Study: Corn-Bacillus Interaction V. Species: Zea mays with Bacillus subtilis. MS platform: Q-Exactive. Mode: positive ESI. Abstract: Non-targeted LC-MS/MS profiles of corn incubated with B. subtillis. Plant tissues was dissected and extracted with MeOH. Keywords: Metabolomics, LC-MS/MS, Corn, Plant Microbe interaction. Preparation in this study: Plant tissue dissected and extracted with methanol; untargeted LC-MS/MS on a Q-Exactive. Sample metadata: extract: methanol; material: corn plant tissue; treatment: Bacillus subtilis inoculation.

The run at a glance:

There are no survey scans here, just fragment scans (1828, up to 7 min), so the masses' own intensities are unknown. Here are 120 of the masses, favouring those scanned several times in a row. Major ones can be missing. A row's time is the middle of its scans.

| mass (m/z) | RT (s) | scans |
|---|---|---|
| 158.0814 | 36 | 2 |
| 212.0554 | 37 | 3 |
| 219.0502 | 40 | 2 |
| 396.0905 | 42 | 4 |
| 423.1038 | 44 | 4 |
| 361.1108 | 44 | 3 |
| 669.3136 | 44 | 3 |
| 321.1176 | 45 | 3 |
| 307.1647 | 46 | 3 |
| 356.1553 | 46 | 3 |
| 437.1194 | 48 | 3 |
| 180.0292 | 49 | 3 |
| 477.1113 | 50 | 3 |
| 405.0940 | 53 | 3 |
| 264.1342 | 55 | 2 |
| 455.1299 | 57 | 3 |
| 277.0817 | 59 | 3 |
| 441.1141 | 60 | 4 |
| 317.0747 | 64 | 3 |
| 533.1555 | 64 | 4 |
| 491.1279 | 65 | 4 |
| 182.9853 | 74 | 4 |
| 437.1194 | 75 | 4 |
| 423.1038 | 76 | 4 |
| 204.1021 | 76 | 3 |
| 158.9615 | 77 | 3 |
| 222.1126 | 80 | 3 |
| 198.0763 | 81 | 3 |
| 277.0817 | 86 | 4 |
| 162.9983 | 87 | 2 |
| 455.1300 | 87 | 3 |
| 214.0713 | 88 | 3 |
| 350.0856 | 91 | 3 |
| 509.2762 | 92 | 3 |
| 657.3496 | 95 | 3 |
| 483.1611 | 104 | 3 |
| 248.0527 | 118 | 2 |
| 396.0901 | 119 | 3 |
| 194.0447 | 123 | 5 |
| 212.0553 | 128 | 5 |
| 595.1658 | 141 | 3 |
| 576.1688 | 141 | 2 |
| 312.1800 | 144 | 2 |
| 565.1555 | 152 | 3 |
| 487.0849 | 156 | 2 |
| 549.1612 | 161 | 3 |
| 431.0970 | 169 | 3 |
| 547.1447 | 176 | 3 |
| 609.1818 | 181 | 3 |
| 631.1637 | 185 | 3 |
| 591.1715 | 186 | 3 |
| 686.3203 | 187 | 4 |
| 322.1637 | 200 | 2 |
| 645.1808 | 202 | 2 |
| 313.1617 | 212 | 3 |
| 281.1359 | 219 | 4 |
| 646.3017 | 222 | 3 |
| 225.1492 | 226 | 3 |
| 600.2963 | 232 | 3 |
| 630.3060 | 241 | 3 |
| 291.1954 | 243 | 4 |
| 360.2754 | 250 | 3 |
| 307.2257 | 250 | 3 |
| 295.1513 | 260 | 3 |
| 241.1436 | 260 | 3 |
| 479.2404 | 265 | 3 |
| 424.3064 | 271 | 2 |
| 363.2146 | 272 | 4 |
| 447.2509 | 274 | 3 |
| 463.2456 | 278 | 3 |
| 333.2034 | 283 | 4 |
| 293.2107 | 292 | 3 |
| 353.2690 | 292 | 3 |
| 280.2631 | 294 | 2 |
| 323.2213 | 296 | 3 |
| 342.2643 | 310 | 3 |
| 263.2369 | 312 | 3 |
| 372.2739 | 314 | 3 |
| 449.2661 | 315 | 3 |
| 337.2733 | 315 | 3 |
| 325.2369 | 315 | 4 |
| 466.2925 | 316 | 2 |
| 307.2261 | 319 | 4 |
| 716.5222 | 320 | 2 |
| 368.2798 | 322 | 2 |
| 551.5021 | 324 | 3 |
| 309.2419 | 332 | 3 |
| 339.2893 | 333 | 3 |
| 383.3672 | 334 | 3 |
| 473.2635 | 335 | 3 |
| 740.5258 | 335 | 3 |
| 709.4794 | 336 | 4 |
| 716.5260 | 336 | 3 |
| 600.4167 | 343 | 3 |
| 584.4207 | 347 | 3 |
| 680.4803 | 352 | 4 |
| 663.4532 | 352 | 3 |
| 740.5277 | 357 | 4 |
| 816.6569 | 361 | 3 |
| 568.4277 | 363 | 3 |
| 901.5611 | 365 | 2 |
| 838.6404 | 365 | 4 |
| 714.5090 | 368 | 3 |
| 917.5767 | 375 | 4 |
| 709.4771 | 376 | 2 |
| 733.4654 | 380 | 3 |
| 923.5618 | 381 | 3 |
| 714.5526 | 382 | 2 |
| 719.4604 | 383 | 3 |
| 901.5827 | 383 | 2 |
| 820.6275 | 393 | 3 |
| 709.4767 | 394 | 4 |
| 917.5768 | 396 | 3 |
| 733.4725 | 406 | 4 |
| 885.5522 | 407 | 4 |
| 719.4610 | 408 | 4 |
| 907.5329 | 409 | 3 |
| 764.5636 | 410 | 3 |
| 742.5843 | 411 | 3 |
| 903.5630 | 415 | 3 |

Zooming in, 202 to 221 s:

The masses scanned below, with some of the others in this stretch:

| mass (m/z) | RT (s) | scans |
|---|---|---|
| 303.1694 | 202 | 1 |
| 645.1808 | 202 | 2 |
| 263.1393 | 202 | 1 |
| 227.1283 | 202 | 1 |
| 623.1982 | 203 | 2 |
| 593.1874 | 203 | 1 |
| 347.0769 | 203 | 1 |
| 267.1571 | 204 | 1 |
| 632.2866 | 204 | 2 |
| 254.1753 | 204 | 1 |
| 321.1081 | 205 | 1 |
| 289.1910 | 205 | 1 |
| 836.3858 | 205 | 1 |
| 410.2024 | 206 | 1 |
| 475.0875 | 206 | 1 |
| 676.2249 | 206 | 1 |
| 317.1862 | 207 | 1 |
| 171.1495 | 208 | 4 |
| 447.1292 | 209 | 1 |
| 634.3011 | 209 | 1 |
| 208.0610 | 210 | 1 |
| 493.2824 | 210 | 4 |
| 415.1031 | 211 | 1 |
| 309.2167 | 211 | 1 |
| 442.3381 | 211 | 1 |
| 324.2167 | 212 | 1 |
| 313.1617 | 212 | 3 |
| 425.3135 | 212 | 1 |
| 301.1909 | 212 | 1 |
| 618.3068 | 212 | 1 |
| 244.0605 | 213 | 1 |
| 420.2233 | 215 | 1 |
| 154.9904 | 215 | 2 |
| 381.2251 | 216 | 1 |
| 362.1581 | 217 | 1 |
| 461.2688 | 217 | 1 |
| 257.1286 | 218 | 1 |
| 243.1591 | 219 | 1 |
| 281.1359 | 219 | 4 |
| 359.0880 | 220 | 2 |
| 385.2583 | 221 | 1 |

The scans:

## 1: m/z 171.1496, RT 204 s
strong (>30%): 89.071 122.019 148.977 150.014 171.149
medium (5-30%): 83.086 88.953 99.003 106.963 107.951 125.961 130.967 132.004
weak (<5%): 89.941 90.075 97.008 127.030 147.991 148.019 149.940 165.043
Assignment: Tentative composition C9H19N2O+. The call may need more than this one scan. Some main peaks are unassigned, so the spectrum may be mixed.

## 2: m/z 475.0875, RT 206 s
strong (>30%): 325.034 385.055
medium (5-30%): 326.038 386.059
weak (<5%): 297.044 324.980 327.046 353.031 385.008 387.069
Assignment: Ion C22H19O12+, likely [M+H]+ of C22H18O12; structure open. Estimated probability 0.85.
Peak assignments: m/z 325.034 C17H9O7+; m/z 385.055 C19H13O9+

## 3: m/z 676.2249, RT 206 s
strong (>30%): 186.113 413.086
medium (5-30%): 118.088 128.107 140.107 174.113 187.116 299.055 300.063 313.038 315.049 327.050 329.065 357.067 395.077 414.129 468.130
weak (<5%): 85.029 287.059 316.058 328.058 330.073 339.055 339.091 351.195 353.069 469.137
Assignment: Tentative composition C32H38NO15+. Estimated probability 0.56.
Peak assignments: m/z 85.029 C4H5O2+; m/z 128.107 C7H14NO+; m/z 140.107 C8H14NO+; m/z 174.113 C8H16NO3+; m/z 186.113 C9H16NO3+; m/z 299.055 C16H11O6+; m/z 313.038 C9H13O12+; m/z 315.049 C16H11O7+; m/z 327.050 C17H11O7+; m/z 329.065 C17H13O7+; m/z 357.067 C11H17O13+; m/z 395.077 C21H15O8+; m/z 413.086 C21H17O9+; m/z 414.129 C22H22O8+•; m/z 468.130 C24H22NO9+

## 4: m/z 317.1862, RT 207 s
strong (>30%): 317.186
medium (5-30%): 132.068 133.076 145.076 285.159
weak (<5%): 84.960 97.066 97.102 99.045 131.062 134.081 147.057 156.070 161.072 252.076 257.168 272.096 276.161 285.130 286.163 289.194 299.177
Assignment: Ion C18H25N2O3+, likely [M+H]+ of C18H24N2O3; structure open. Estimated probability 0.75.
Chance of each structure for C18H24N2O3 [M+H]+: 46% Amquinate, CCCc1cc2c(O)c(C(=O)OC)cnc2cc1N(CC)CC; 54% none of these
Peak assignments: m/z 132.068 C8H8N2+•; m/z 133.076 C8H9N2+; m/z 145.076 C9H9N2+; m/z 161.072 C9H9N2O+; m/z 276.161 C16H22NO3+; m/z 285.159 C17H21N2O2+; m/z 317.186 C18H25N2O3+ precursor

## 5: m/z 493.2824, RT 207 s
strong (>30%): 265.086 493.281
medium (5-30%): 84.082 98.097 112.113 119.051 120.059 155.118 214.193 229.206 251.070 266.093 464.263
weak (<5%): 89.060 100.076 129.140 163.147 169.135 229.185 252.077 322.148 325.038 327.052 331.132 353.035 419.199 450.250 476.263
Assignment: Ion C28H37N4O4+, likely [M+H]+ of C28H36N4O4; structure open. Estimated probability 0.89.
Chance of each structure for C28H36N4O4 [M+H]+: 27% O=C1C2c3cc(ccc3OC2c2ccc(O)cc2)C2CC(O)=NCCCN1CCCCNCCCN2; 15% O=C1CC2NCCCNCCCCN(CCCN1)C(=O)C=Cc1ccc(O)c(c1)Oc1ccc2cc1; 14% O=C1CC2NCCCNCCCCN(CCCN1)C(=O)C1c3c(cccc32)OC1c1ccc(O)cc1; 44% none of these
Peak assignments: m/z 84.082 C5H10N+; m/z 100.076 C5H10NO+; m/z 112.113 C7H14N+; m/z 155.118 C8H15N2O+; m/z 251.070 C16H11O3+; m/z 252.077 C14H10N3O2+; m/z 265.086 C17H13O3+; m/z 266.093 C15H12N3O2+; m/z 419.199 C25H27N2O4+; m/z 450.250 C27H34N2O4+•; m/z 493.281 C28H37N4O4+ precursor

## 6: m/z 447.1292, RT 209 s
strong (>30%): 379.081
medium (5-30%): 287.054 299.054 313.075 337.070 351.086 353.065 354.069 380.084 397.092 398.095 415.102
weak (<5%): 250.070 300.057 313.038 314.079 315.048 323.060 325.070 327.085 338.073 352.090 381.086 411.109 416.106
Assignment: Ion C22H23O10+, likely [M+H]+ of C22H22O10; structure open. Estimated probability 0.93.
Peak assignments: m/z 287.054 C15H11O6+; m/z 299.054 C16H11O6+; m/z 325.070 C18H13O6+; m/z 337.070 C19H13O6+; m/z 351.086 C20H15O6+; m/z 353.065 C19H13O7+; m/z 379.081 C21H15O7+; m/z 397.092 C21H17O8+; m/z 415.102 C21H19O9+

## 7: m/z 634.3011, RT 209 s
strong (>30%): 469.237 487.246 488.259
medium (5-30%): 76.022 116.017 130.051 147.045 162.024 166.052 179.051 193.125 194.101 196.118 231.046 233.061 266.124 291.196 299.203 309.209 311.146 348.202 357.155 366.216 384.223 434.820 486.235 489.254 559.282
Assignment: Ion C28H48N3O11S+, likely [M+H]+ of C28H47N3O11S; structure open. Estimated probability 0.75. Likely class: Carboxylic acids and derivatives.
Peak assignments: m/z 76.022 C2H6NS+; m/z 116.017 C4H6NOS+; m/z 162.024 C8H6N2S+•; m/z 179.051 C8H9N3S+•; m/z 193.125 C9H21O2S+; m/z 194.101 C7H16NO5+; m/z 196.118 C7H18NO5+; m/z 231.046 C4H11N2O9+; m/z 266.124 C10H20NO7+; m/z 291.196 C18H27O3+; m/z 299.203 C17H31O2S+; m/z 309.209 C15H33O4S+; m/z 348.202 C16H30NO7+; m/z 357.155 C17H25O8+; m/z 366.216 C19H30N2O5+•; m/z 384.223 C16H34NO9+

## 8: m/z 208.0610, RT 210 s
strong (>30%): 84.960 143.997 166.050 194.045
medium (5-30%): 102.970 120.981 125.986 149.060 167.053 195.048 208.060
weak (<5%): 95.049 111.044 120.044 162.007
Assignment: Likely calcium adduct ion: CaC4H14N3O4+. Estimated probability 0.65.

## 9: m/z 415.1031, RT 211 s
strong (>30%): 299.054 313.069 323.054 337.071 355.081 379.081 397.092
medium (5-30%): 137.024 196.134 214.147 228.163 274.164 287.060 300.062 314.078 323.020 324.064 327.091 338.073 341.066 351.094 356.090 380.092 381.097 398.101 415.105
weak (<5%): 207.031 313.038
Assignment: Ion C21H19O9+, likely [M+H]+ of C21H18O9; structure open. Estimated probability 0.74.
Peak assignments: m/z 299.054 C16H11O6+; m/z 300.062 C16H12O6+•; m/z 313.069 C17H13O6+; m/z 323.054 C18H11O6+; m/z 324.064 C18H12O6+•; m/z 337.071 C19H13O6+; m/z 341.066 C18H13O7+; m/z 355.081 C19H15O7+; m/z 356.090 C19H16O7+•; m/z 379.081 C21H15O7+; m/z 397.092 C21H17O8+; m/z 398.101 C21H18O8+•; m/z 415.105 C21H19O9+ precursor

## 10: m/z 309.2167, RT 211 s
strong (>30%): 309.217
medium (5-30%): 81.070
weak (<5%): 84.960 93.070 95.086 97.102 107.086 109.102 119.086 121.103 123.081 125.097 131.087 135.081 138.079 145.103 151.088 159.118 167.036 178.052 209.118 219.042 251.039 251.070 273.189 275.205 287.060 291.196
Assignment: Tentative composition C17H29N2O3+.

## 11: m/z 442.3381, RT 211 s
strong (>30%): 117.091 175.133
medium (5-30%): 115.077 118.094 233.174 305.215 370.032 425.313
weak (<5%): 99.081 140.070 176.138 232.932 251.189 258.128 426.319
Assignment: [M+NH4]+ of C21H44O8, probably PPG (7), CC(O)COC(C)COC(C)COC(C)COC(C)COC(C)COC(C)CO. Estimated probability 0.74. Likely class: Organooxygen compounds.
Chance of each structure for C21H44O8 [M+NH4]+: 74% PPG (7), CC(O)COC(C)COC(C)COC(C)COC(C)COC(C)COC(C)CO; 4% CC(O)COCC(C)OCC(C)OCC(C)OCC(C)OCC(C)OCC(C)O; 22% none of these
Peak assignments: m/z 99.081 C6H11O+; m/z 117.091 C6H13O2+; m/z 175.133 C9H19O3+; m/z 233.174 C12H25O4+; m/z 425.313 C21H45O8+

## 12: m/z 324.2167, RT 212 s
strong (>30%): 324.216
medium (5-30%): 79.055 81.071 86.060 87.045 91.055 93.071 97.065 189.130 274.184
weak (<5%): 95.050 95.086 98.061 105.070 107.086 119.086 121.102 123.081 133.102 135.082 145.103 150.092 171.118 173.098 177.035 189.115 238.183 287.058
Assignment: Ion C18H30NO4+, likely [M+H]+ of C18H29NO4; structure open. Estimated probability 0.76.
Peak assignments: m/z 79.055 C6H7+; m/z 81.071 C6H9+; m/z 86.060 C4H8NO+; m/z 87.045 C4H7O2+; m/z 91.055 C7H7+; m/z 93.071 C7H9+; m/z 95.050 C6H7O+; m/z 95.086 C7H11+; m/z 97.065 C6H9O+; m/z 98.061 C5H8NO+; m/z 105.070 C8H9+; m/z 107.086 C8H11+; m/z 119.086 C9H11+; m/z 121.102 C9H13+; m/z 123.081 C8H11O+; m/z 133.102 C10H13+; m/z 150.092 C9H12NO+; m/z 189.115 C12H15NO+•; m/z 324.216 C18H30NO4+ precursor

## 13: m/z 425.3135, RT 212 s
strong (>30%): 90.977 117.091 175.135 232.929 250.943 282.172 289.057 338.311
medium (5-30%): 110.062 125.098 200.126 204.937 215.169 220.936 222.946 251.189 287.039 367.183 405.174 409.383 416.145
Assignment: Tentative composition C21H45O8+. This scan alone may not settle the call. Some main peaks are unassigned, so the spectrum may be mixed.

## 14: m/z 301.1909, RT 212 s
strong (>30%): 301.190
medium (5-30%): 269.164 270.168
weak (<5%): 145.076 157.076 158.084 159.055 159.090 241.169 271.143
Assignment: Tentative composition C18H25N2O2+. Estimated probability 0.57.
Peak assignments: m/z 157.076 C10H9N2+; m/z 158.084 C10H10N2+•; m/z 159.055 C9H7N2O+; m/z 269.164 C17H21N2O+; m/z 271.143 C16H19N2O2+; m/z 301.190 C18H25N2O2+ precursor

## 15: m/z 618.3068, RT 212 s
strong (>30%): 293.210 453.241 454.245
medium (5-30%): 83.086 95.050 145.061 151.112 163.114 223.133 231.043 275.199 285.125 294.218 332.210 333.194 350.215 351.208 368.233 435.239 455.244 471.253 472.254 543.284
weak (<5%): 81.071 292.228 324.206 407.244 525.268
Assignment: Tentative composition C28H48N3O10S+. This scan alone may not settle the call. Estimated probability 0.65.
Peak assignments: m/z 81.071 C6H9+; m/z 83.086 C6H11+; m/z 95.050 C6H7O+; m/z 145.061 C5H9N2O3+; m/z 151.112 C10H15O+; m/z 223.133 C13H19O3+; m/z 285.125 C13H21N2O3S+; m/z 293.210 C18H29O3+; m/z 294.218 C16H28N3O2+; m/z 324.206 C20H26N3O+; m/z 350.215 C20H32NO2S+; m/z 453.241 C23H37N2O5S+; m/z 471.253 C23H39N2O6S+

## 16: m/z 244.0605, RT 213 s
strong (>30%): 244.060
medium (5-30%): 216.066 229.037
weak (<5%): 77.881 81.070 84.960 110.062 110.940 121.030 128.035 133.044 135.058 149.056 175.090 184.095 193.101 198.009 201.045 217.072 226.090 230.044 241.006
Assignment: Ion C13H10NO4+, likely [M+H]+ of C13H9NO4; structure open. Estimated probability 0.73.
Peak assignments: m/z 216.066 C12H10NO3+; m/z 229.037 C12H7NO4+•; m/z 230.044 C12H8NO4+; m/z 244.060 C13H10NO4+ precursor

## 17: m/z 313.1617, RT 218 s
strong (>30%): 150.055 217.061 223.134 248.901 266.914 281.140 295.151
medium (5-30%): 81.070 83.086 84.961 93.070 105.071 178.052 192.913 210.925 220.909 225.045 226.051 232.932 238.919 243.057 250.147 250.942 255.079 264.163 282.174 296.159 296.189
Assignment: Neutral losses: H2O to 295.151. Low-mass fragments fit 105.071 C8H9+, 93.070 C7H9+, 83.086 C6H11+, 81.070 C6H9+. No formula scored well. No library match.

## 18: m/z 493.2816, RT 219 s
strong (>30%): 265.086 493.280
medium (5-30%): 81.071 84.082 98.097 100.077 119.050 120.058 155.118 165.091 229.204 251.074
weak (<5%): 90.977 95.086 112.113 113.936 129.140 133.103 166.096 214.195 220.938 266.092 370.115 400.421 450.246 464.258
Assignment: [M+H]+ of C28H36N4O4; a weak lead is O=C1C2c3cc(ccc3OC2c2ccc(O)cc2)C2CC(O)=NCCCN1CCCCNCCCN2 or something close to it. Estimated probability 0.51. Likely class: 2-arylbenzofuran flavonoids.
Chance of each structure for C28H36N4O4 [M+H]+: 37% O=C1C2c3cc(ccc3OC2c2ccc(O)cc2)C2CC(O)=NCCCN1CCCCNCCCN2; 8% O=C1CC2NCCCCNCCCN(CCCN1)C(=O)C1c3cc2ccc3OC1c1ccc(O)cc1; 8% O=C1CC2NCCCNCCCCN(CCCN1)C(=O)C=Cc1ccc(O)c(c1)Oc1ccc2cc1; 6% O=C1CC2NCCCNCCCCN(CCCN1)C(=O)C1c3c(cccc32)OC1c1ccc(O)cc1; 41% none of these
Peak assignments: m/z 81.071 C6H9+; m/z 84.082 C5H10N+; m/z 95.086 C7H11+; m/z 100.077 C5H10NO+; m/z 112.113 C7H14N+; m/z 119.050 C8H7O+; m/z 120.058 C8H8O+•; m/z 155.118 C8H15N2O+; m/z 165.091 C10H13O2+; m/z 265.086 C17H13O3+; m/z 266.092 C15H12N3O2+; m/z 493.280 C28H37N4O4+ precursor

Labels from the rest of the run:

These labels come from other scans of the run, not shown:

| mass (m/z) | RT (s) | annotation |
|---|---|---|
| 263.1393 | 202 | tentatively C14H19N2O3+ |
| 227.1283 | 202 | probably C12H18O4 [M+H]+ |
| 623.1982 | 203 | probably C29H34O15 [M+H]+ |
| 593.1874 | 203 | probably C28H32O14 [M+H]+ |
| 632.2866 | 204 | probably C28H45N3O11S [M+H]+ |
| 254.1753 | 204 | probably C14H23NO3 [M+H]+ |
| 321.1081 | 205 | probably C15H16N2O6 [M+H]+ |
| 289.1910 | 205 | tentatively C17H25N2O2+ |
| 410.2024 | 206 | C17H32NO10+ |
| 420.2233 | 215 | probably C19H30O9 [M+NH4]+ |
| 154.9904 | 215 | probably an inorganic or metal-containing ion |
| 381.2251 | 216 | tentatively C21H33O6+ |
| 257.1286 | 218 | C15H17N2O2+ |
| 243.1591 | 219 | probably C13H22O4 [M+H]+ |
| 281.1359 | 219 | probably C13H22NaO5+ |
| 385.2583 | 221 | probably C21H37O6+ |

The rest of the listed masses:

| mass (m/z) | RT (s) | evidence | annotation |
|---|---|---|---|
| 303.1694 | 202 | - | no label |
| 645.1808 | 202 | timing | probably [M+Na]+ of the molecule that gives 623.1982 (C29H34O15) |
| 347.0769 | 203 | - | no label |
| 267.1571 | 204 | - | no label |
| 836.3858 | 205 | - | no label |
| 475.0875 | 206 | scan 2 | probably C22H18O12 [M+H]+ |
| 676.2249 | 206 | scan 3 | tentatively C32H38NO15+ |
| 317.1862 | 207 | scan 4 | probably C18H24N2O3 [M+H]+ |
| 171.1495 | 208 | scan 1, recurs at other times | tentatively C9H19N2O+ (the spectrum may be mixed) (perhaps background, or a peak's tail) |
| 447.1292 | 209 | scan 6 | probably C22H22O10 [M+H]+ |
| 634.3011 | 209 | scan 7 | probably C28H47N3O11S [M+H]+ |
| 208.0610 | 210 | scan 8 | probably a calcium adduct ion |
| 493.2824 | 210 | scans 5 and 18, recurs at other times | tentatively O=C1C2c3cc(ccc3OC2c2ccc(O)cc2)C2CC(O)=NCCCN1CCCCNCCCN2 or an isomer, C28H36N4O4 [M+H]+ (perhaps background, or a peak's tail) |
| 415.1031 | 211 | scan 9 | probably C21H18O9 [M+H]+ |
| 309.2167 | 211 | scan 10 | tentatively C17H29N2O3+ |
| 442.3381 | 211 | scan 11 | likely PPG (7), C21H44O8 [M+NH4]+, usually a lab contaminant |
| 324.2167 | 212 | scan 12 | probably C18H29NO4 [M+H]+ |
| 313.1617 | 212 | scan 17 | no label |
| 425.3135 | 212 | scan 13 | tentatively C21H45O8+ (the spectrum may be mixed) |
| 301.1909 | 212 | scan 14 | tentatively C18H25N2O2+ |
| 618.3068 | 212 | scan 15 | tentatively C28H48N3O10S+ |
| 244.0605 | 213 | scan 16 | probably C13H9NO4 [M+H]+ |
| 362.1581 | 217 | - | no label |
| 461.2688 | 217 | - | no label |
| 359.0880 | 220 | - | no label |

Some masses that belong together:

- At 203 s, 2 masses probably come from one molecule, C29H34O15: 623.1982 [M+H]+ and 645.1808 [M+Na]+.